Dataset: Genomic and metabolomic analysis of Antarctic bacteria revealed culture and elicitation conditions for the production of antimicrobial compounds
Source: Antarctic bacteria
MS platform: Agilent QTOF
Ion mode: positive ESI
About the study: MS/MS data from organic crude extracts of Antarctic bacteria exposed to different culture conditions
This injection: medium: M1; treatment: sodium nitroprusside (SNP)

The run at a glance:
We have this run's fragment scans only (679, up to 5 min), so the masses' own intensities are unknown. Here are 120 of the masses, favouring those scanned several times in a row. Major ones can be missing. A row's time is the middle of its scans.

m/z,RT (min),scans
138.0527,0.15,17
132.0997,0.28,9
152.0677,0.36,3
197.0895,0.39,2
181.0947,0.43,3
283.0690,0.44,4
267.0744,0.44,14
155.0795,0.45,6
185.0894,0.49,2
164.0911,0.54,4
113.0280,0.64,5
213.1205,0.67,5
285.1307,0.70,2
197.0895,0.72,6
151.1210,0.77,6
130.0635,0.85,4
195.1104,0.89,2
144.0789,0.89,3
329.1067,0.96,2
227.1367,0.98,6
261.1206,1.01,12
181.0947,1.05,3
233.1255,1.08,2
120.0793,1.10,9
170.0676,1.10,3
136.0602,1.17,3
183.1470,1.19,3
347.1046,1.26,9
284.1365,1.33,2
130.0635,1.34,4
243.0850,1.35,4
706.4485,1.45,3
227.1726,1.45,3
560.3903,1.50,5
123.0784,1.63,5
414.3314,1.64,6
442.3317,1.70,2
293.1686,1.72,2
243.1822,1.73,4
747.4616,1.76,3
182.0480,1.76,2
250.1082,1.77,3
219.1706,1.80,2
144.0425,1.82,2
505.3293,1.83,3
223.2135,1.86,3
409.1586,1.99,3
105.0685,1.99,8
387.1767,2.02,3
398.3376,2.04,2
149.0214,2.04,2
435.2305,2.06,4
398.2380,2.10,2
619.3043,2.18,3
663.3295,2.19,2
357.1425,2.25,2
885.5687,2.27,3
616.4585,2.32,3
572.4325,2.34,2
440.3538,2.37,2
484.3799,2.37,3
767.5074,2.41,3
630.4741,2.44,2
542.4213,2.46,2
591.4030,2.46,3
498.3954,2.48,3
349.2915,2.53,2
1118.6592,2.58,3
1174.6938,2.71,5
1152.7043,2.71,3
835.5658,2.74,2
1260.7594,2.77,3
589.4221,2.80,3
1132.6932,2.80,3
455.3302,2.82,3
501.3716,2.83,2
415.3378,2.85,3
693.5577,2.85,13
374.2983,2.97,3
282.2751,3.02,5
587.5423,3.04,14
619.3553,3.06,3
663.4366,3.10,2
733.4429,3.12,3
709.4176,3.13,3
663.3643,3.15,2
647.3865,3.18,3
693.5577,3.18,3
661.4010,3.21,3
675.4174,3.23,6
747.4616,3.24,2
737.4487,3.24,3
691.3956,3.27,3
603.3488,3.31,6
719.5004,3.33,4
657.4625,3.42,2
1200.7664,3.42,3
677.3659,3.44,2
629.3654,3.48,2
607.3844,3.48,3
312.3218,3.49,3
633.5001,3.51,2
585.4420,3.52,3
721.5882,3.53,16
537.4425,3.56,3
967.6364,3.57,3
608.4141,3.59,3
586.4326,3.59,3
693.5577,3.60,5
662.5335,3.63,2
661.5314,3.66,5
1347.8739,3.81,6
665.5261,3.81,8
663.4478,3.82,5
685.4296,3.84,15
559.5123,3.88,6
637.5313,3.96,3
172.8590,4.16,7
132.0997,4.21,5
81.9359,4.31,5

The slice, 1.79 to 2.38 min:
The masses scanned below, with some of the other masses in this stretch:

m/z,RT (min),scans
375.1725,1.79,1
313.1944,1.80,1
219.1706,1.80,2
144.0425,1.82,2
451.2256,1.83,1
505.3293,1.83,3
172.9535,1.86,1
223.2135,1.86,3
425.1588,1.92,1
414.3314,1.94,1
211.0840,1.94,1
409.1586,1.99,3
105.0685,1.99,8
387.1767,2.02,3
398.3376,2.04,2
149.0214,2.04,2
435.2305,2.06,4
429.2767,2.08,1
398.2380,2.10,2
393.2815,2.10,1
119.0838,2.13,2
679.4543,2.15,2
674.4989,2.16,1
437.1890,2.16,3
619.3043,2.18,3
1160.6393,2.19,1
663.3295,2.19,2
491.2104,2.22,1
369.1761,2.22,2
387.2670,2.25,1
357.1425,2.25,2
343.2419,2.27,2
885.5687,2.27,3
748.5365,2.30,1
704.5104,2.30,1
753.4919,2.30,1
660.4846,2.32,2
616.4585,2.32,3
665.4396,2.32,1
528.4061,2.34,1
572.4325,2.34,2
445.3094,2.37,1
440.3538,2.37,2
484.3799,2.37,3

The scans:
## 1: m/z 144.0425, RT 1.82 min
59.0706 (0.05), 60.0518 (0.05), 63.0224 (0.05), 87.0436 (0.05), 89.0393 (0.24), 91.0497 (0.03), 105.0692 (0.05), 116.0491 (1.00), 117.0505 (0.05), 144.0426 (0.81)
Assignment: Ion formula C9H6NO+; adduct and structure open.
Fragment ions:
  144.0426: C9H6NO+ (precursor)
  116.0491: C8H6N+ loss of CO
  89.0393: C7H5+ loss of C2HNO
  63.0224: C5H3+ loss of C4H3NO
Candidates, with the chance of each:
  Indole-2-carboxylic acid, O=C(O)c1cc2ccccc2[nH]1 as [M+H-H2O]+: 0.06
  O=c1c2[nH]c3ccccc3c12 as [M+H]+ (in silico): 0.04
  none of these: 0.90

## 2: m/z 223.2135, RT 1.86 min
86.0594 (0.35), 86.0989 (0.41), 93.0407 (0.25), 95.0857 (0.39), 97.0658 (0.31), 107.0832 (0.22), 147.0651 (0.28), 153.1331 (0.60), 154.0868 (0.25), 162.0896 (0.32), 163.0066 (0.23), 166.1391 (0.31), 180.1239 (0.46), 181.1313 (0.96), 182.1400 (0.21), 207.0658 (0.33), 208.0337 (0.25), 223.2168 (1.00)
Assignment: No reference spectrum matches. No confident formula.

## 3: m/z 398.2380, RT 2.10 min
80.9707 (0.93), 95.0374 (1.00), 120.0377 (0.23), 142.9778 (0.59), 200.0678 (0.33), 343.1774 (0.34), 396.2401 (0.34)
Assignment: Ion formula C21H33N3NaO3+; adduct and structure open. This ion alone may not settle the call.

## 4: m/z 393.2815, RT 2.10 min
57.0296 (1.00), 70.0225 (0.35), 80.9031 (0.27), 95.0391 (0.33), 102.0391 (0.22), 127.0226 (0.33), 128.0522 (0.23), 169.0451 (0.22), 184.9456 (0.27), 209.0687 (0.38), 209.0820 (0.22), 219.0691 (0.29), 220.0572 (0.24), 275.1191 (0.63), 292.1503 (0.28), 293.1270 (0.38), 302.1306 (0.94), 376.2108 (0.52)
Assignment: Ion formula C21H37N4O3+; adduct and structure open. A better scan would help confirm this. Much of the strong signal is not assigned to this ion.

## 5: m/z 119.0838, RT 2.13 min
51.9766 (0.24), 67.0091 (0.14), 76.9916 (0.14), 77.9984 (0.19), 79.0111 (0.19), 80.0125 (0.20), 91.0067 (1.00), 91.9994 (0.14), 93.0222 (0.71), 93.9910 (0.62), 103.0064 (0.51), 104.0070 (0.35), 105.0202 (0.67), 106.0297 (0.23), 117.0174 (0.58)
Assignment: Ion formula C9H11+; adduct and structure open. A better scan would help confirm this.

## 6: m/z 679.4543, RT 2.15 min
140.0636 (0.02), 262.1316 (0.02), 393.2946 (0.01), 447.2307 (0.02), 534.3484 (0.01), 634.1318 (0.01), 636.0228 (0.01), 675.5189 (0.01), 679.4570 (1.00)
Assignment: Ion formula probably C33H68NaO12+. This ion alone may not settle the call.

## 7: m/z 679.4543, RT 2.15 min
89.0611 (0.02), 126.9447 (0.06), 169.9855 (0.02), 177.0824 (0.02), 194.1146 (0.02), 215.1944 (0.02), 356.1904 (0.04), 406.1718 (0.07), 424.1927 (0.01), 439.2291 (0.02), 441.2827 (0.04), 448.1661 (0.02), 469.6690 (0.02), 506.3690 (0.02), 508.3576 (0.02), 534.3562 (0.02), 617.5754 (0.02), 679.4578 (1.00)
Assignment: Ion formula C33H68NaO12+; adduct and structure open. This ion alone may not settle the call.

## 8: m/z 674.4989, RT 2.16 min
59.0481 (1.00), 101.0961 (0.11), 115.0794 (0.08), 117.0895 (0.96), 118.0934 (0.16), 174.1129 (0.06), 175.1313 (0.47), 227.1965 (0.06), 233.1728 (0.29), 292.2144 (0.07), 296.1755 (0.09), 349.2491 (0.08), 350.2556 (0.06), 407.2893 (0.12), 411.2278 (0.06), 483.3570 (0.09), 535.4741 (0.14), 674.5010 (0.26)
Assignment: Likely PPG (11), CC(O)COC(C)COC(C)COC(C)COC(C)COC(C)COC(C)COC(C)COC(C)COC(C)COC(C)CO (C33H68O12, [M+NH4]+). Class: Organooxygen compounds.
Fragment ions:
  674.5010: C33H72NO12+ (precursor)
  350.2556: C17H36NO6+
  349.2491: C25H33O+
  233.1728: C12H25O4+
  175.1313: C9H19O3+
  174.1129: C8H16NO3+
  117.0895: C6H13O2+
  101.0961: C6H13O+
  59.0481: C3H7O+
Candidates for C33H68O12 [M+NH4]+, with the chance of each:
  PPG (11), CC(O)COC(C)COC(C)COC(C)COC(C)COC(C)COC(C)COC(C)COC(C)COC(C)COC(C)CO: 0.86
  none of these: 0.14

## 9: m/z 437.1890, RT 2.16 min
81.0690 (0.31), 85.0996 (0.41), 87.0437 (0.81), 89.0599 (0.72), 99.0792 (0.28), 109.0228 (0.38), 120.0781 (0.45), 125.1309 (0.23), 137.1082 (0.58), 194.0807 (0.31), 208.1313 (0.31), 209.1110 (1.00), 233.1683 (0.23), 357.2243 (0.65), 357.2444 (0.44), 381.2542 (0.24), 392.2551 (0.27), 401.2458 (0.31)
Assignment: Ion formula probably C24H30NaO6+. This ion alone may not settle the call.

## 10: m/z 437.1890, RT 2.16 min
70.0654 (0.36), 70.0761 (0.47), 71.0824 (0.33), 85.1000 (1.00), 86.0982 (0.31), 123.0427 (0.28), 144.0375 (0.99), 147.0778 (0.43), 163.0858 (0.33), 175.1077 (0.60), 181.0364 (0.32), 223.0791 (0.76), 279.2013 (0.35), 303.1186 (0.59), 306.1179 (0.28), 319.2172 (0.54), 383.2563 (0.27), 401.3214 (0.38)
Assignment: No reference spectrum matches. No confident formula. Fragments with one fitting formula: 85.1000 C6H13+, 70.0654 C4H8N+. Often a marker: 70.0654 (proline immonium); isomers are possible.

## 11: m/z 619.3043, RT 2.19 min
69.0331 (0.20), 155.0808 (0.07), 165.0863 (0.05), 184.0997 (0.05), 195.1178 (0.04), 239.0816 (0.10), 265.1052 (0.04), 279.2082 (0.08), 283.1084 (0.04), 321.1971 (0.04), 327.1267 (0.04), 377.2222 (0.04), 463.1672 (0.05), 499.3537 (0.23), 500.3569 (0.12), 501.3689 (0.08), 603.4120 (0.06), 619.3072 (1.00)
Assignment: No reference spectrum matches. No confident formula.

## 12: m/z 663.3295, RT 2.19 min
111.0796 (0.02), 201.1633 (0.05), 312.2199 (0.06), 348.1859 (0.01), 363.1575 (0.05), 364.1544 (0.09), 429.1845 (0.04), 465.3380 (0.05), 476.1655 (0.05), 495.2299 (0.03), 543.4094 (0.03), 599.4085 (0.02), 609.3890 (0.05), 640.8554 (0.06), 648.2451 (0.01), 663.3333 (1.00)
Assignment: Ion formula probably C31H52KN4O9+. This ion alone may not settle the call.
Fragment ions:
  663.3333: C31H52KN4O9+ (precursor)
  476.1655: C22H31KNO8+
  201.1633: C15H21+
  111.0796: C7H11O+

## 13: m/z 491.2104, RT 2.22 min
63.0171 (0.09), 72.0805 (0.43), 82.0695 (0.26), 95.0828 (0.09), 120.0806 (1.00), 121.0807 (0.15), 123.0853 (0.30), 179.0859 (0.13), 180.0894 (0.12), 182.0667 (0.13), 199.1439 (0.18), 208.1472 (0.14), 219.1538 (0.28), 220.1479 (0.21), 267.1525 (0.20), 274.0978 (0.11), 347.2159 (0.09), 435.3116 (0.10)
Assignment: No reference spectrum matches. No confident formula. Fragments with one fitting formula: 120.0806 C8H10N+, 72.0805 C4H10N+. Often a marker: 120.0806 (phenylalanine immonium); isomers are possible.

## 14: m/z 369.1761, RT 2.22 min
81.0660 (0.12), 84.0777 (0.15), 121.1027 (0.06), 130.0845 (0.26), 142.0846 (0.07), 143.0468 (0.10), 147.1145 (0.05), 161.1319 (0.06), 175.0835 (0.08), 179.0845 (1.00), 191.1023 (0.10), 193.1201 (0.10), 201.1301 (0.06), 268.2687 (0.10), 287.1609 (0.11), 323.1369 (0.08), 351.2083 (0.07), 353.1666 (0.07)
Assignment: Ion formula probably C21H25N2O4+. Class: Fluorenes.
Fragment ions:
  323.1369: C19H19N2O3+ loss of C2H6O
  287.1609: C18H23O3+ loss of C3H2N2O
  193.1201: C12H17O2+
  191.1023: C7H15N2O4+
  179.0845: C14H11+
  161.1319: C12H17+
  142.0846: C7H12NO2+
  130.0845: C6H12NO2+
Candidates for C21H24N2O4 [M+H]+, with the chance of each:
  Fmoc-Lys-OH, NCCCCC(NC(=O)OCC1c2ccccc2-c2ccccc21)C(=O)O: 0.21
  NC(CCCCNC(=O)OCC1c2ccccc2-c2ccccc21)C(=O)O: 0.11
  none of these: 0.68

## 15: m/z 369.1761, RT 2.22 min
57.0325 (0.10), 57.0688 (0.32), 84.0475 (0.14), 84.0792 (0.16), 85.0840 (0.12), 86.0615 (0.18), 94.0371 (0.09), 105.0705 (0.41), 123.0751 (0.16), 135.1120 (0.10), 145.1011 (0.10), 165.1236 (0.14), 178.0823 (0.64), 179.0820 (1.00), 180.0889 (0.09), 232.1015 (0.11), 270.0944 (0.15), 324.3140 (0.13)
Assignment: C21H25N2O4+; most likely C21H24N2O4 as [M+H]+. No structure assigned. Class: Fluorenes. A better scan would help confirm this.
Fragment ions:
  179.0820: C9H11N2O2+
  165.1236: C6H17N2O3+
  145.1011: C11H13+
  135.1120: C5H15N2O2+
  123.0751: C3H11N2O3+
  105.0705: C8H9+
  84.0792: C5H10N+
  57.0688: C4H9+
  57.0325: C3H5O+
Candidates for C21H24N2O4 [M+H]+, with the chance of each:
  Fmoc-Lys-OH, NCCCCC(NC(=O)OCC1c2ccccc2-c2ccccc21)C(=O)O: 0.29
  NC(CCCCNC(=O)OCC1c2ccccc2-c2ccccc21)C(=O)O: 0.12
  none of these: 0.59

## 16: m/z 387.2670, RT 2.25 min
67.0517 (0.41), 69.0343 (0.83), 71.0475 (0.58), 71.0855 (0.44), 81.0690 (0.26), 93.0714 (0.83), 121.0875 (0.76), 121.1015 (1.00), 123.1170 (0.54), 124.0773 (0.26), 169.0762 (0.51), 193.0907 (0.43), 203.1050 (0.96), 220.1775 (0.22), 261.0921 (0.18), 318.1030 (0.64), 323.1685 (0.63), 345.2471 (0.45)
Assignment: Ion formula C19H40NaO6+; adduct and structure open. This ion alone may not settle the call.

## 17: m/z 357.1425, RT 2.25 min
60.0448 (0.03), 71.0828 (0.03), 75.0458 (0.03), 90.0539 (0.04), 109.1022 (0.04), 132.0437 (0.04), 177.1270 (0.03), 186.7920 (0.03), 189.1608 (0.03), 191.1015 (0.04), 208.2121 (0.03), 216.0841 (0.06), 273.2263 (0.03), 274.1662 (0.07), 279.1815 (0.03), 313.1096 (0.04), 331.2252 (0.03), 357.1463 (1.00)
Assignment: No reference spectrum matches. No confident formula. Fragments with one fitting formula: 109.1022 C8H13+, 90.0539 C3H8NO2+, 60.0448 C2H6NO+.

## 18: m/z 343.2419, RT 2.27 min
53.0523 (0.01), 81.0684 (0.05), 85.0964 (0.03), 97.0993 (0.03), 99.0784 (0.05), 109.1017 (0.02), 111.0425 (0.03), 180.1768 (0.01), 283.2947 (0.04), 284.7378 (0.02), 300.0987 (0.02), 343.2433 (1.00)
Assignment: Ion formula C17H36NaO5+; adduct and structure open. This ion alone may not settle the call.

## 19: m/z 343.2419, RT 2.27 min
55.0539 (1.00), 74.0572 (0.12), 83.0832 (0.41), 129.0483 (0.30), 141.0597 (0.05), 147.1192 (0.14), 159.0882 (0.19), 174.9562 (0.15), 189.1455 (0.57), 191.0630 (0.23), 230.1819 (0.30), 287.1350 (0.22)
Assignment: Ion formula C17H36NaO5+; adduct and structure open. This ion alone may not settle the call. Much of the strong signal is not assigned to this ion.

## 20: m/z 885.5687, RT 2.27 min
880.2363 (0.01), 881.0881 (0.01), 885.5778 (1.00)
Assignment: Ion formula probably C42H86NaO17+. This ion alone may not settle the call.

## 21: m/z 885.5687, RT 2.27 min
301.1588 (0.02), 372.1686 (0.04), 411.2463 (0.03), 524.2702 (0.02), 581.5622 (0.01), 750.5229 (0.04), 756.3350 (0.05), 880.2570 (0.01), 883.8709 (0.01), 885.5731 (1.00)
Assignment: C42H86NaO17+; most likely C42H86O17 as [M+Na]+. No structure assigned. This ion alone may not settle the call.

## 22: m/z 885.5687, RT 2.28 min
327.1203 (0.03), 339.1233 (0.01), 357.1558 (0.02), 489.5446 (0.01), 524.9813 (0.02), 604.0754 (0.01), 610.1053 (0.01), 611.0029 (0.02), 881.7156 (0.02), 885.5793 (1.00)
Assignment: Ion formula probably C42H86NaO17+. This ion alone may not settle the call.

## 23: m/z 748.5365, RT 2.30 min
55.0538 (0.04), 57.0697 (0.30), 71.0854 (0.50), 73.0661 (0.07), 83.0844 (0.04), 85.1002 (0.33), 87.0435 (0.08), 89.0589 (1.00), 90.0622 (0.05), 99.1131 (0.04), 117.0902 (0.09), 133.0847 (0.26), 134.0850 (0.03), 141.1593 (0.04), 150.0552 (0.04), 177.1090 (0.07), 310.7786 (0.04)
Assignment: [M+NH4]+ of C36H74O14; a weak lead is CCCCCCCCCCOCCOCCOCCOCCOCCOCCOCCOCCOCCOCCOCCOCCOCCO or something close to it. Class: Organooxygen compounds.
Fragment ions:
  150.0552: C8H8NO2+
  133.0847: C6H13O3+
  117.0902: C6H13O2+
  89.0589: C4H9O2+
  87.0435: C4H7O2+
  85.1002: C6H13+
  73.0661: C4H9O+
  71.0854: C5H11+
  57.0697: C4H9+

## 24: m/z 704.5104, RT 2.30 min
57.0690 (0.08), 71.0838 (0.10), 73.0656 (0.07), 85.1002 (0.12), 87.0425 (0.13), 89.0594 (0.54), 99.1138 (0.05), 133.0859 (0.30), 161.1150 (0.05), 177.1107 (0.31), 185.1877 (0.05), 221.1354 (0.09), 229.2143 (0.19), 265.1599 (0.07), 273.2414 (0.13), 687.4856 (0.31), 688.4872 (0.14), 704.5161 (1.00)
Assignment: Ion formula C34H74NO13+; adduct and structure open. Class: Organooxygen compounds.
Fragment ions:
  704.5161: C34H74NO13+ (precursor)
  687.4856: C34H71O13+ loss of NH3
  273.2414: C16H33O3+
  265.1599: C19H21O+
  229.2143: C14H29O2+
  221.1354: C10H21O5+
  185.1877: C12H25O+
  177.1107: C8H17O4+
  133.0859: C6H13O3+
  89.0594: C4H9O2+
  87.0425: C4H7O2+
  85.1002: C6H13+
  73.0656: C4H9O+
  71.0838: C5H11+
  57.0690: C4H9+

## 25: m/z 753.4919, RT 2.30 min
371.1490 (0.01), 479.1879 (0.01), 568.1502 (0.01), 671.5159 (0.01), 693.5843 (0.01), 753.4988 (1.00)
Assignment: Elutes with scan 23, and the two masses fit one molecule, C36H74O14, as [M+NH4]+ there and [M+Na]+ here. That would make the ion C36H74NaO14+.

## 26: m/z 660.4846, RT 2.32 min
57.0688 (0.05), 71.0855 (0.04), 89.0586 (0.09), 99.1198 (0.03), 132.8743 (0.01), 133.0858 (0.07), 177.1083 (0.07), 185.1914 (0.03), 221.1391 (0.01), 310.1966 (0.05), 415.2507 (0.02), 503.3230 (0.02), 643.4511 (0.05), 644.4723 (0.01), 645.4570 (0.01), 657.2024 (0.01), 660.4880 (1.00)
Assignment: Ion formula probably C32H70NO12+.
Fragment ions:
  660.4880: C32H70NO12+ (precursor)
  415.2507: C18H39O10+
  221.1391: C10H21O5+
  133.0858: C6H13O3+
  89.0586: C4H9O2+
  71.0855: C5H11+
  57.0688: C4H9+
Candidates for C32H66O12 [M+NH4]+, with the chance of each:
  CCCCCCCCCCOCCOCCOCCOCCOCCOCCOCCOCCOCCOCCOCCO: 0.34
  none of these: 0.66

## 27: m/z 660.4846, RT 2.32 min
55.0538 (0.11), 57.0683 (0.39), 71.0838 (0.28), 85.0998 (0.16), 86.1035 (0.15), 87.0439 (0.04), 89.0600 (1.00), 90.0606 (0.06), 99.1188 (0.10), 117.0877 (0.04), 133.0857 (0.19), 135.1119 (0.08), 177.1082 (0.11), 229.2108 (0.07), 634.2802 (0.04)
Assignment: [M+NH4]+ of C32H66O12; a weak lead is CCCCCCCCCCOCCOCCOCCOCCOCCOCCOCCOCCOCCOCCOCCO or something close to it. Class: Organooxygen compounds.
Fragment ions:
  133.0857: C6H13O3+
  89.0600: C4H9O2+
  85.0998: C6H13+
  71.0838: C5H11+
  57.0683: C4H9+
  55.0538: C4H7+

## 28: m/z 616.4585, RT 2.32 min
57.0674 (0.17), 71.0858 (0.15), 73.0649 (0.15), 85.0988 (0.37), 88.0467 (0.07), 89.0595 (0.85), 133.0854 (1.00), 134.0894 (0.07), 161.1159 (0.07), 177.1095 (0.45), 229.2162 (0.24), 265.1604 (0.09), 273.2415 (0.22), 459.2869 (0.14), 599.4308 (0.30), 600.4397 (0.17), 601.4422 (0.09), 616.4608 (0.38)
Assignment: C30H66NO11+; most likely C30H62O11 as [M+NH4]+. No structure assigned. Class: Organooxygen compounds.
Fragment ions:
  616.4608: C30H66NO11+ (precursor)
  599.4308: C30H63O11+ loss of NH3
  273.2415: C16H33O3+
  265.1604: C19H21O+
  229.2162: C14H29O2+
  161.1159: C8H17O3+
  133.0854: C6H13O3+
  89.0595: C4H9O2+
  73.0649: C4H9O+
  71.0858: C5H11+
Candidates for C30H62O11 [M+NH4]+, with the chance of each:
  CCCCCCCCCCOCCOCCOCCOCCOCCOCCOCCOCCOCCOCCO: 0.46
  none of these: 0.54

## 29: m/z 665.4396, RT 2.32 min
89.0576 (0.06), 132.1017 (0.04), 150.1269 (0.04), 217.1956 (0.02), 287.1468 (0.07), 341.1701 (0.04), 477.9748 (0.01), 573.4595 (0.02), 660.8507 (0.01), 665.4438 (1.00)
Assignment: Appears at about the same time as scan 27, and the two masses fit one molecule, C32H66O12, as [M+NH4]+ there and [M+Na]+ here. So this ion is probably C32H66NaO12+.

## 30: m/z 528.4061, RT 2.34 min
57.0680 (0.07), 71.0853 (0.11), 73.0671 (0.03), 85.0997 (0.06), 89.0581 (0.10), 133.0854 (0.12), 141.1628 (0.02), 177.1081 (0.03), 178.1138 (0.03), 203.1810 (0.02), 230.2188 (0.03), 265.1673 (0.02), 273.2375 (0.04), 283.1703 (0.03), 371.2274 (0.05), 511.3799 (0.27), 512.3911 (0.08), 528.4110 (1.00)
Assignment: C26H58NO9+; most likely C26H54O9 as [M+NH4]+. No structure assigned. Class: Organooxygen compounds.
Fragment ions:
  528.4110: C26H58NO9+ (precursor)
  511.3799: C26H55O9+ loss of NH3
  371.2274: C16H35O9+
  141.1628: C10H21+
  133.0854: C6H13O3+
  89.0581: C4H9O2+
  85.0997: C6H13+
  71.0853: C5H11+
Candidates for C26H54O9 [M+NH4]+, with the chance of each:
  CCCCCCCCCCOCCOCCOCCOCCOCCOCCOCCOCCO: 0.49
  CC(C)CCCCCCCOCCOCCOCCOCCOCCOCCOCCOCCO: 0.05
  none of these: 0.46

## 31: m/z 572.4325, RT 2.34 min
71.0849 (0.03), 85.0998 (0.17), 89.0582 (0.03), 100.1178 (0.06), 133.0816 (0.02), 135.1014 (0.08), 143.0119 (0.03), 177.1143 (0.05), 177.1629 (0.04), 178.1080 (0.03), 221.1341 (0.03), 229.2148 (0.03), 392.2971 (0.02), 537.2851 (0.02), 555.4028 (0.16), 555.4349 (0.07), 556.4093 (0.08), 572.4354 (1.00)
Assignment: Ion formula probably C28H62NO10+.
Fragment ions:
  572.4354: C28H62NO10+ (precursor)
  556.4093: C27H58NO10+ loss of CH4
  555.4028: C28H59O10+ loss of NH3
  229.2148: C14H29O2+
  178.1080: C7H16NO4+
  177.1629: C13H21+
  135.1014: C6H15O3+
  89.0582: C4H9O2+
  85.0998: C6H13+
  71.0849: C5H11+

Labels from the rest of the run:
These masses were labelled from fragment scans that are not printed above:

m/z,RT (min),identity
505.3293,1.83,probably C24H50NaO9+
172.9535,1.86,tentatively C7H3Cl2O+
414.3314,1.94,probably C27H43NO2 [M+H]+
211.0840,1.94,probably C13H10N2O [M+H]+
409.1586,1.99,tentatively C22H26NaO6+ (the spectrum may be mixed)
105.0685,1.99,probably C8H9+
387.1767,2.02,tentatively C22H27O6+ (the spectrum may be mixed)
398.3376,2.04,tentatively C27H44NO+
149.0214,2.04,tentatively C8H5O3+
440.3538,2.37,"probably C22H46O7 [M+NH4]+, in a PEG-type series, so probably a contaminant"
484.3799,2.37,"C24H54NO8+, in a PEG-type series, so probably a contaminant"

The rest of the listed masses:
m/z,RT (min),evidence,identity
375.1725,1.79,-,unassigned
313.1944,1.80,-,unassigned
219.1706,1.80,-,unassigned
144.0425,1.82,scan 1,C9H6NO+
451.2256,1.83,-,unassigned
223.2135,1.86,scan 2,unassigned
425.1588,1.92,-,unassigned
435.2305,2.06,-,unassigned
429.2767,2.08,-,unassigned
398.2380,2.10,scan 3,probably C21H33N3NaO3+
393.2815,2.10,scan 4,probably C21H37N4O3+ (the spectrum may be mixed)
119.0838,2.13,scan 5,probably C9H11+
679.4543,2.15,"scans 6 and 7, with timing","probably [M+Na]+ of the molecule that gives 674.4989 (likely PPG (11)), usually a lab contaminant"
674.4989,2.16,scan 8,"likely PPG (11), C33H68O12 [M+NH4]+, usually a lab contaminant"
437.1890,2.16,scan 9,tentatively C24H30NaO6+
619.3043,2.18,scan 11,unassigned
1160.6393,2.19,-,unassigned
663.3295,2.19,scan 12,tentatively C31H52KN4O9+
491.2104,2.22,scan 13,unassigned
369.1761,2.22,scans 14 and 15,probably C21H24N2O4 [M+H]+
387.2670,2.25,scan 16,probably C19H40NaO6+
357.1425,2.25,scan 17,unassigned
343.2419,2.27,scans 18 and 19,probably C17H36NaO5+
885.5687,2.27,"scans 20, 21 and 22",probably C42H86O17 [M+Na]+
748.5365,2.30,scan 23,"tentatively CCCCCCCCCCOCCOCCOCCOCCOCCOCCOCCOCCOCCOCCOCCOCCOCCO or an isomer, C36H74O14 [M+NH4]+, usually a lab contaminant"
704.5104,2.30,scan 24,"C34H74NO13+, in a PEG-type series, so probably a contaminant"
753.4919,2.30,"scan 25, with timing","probably [M+Na]+ of the molecule that gives 748.5365 (C36H74O14), usually a lab contaminant"
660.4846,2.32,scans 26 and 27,"tentatively CCCCCCCCCCOCCOCCOCCOCCOCCOCCOCCOCCOCCOCCOCCO or an isomer, C32H66O12 [M+NH4]+, usually a lab contaminant"
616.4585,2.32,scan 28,"probably C30H62O11 [M+NH4]+, in a PEG-type series, so probably a contaminant"
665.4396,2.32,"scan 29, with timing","probably [M+Na]+ of the molecule that gives 660.4846 (tentatively CCCCCCCCCCOCCOCCOCCOCCOCCOCCOCCOCCOCCOCCOCCO or an isomer), usually a lab contaminant"
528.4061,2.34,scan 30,"probably C26H54O9 [M+NH4]+, in a PEG-type series, so probably a contaminant"
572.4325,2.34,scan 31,"tentatively C28H62NO10+, in a PEG-type series, so probably a contaminant"
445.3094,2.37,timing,"probably [M+Na]+ of the molecule that gives 440.3538 (C22H46O7), in a PEG-type series, so probably a contaminant"

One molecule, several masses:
- At 2.16 min, 2 masses probably come from one molecule, likely PPG (11) (C33H68O12), usually a lab contaminant: 674.4989 [M+NH4]+ and 679.4543 [M+Na]+.
- At 2.30 min, 2 masses probably come from one molecule, tentatively CCCCCCCCCCOCCOCCOCCOCCOCCOCCOCCOCCOCCOCCOCCOCCOCCO or an isomer (C36H74O14), usually a lab contaminant: 748.5365 [M+NH4]+ and 753.4919 [M+Na]+.
- At 2.32 min, 2 masses probably come from one molecule, tentatively CCCCCCCCCCOCCOCCOCCOCCOCCOCCOCCOCCOCCOCCOCCO or an isomer (C32H66O12), usually a lab contaminant: 660.4846 [M+NH4]+ and 665.4396 [M+Na]+.
- At 2.37 min, 2 masses probably come from one molecule, C22H46O7, in a PEG-type series, so probably a contaminant: 440.3538 [M+NH4]+ and 445.3094 [M+Na]+.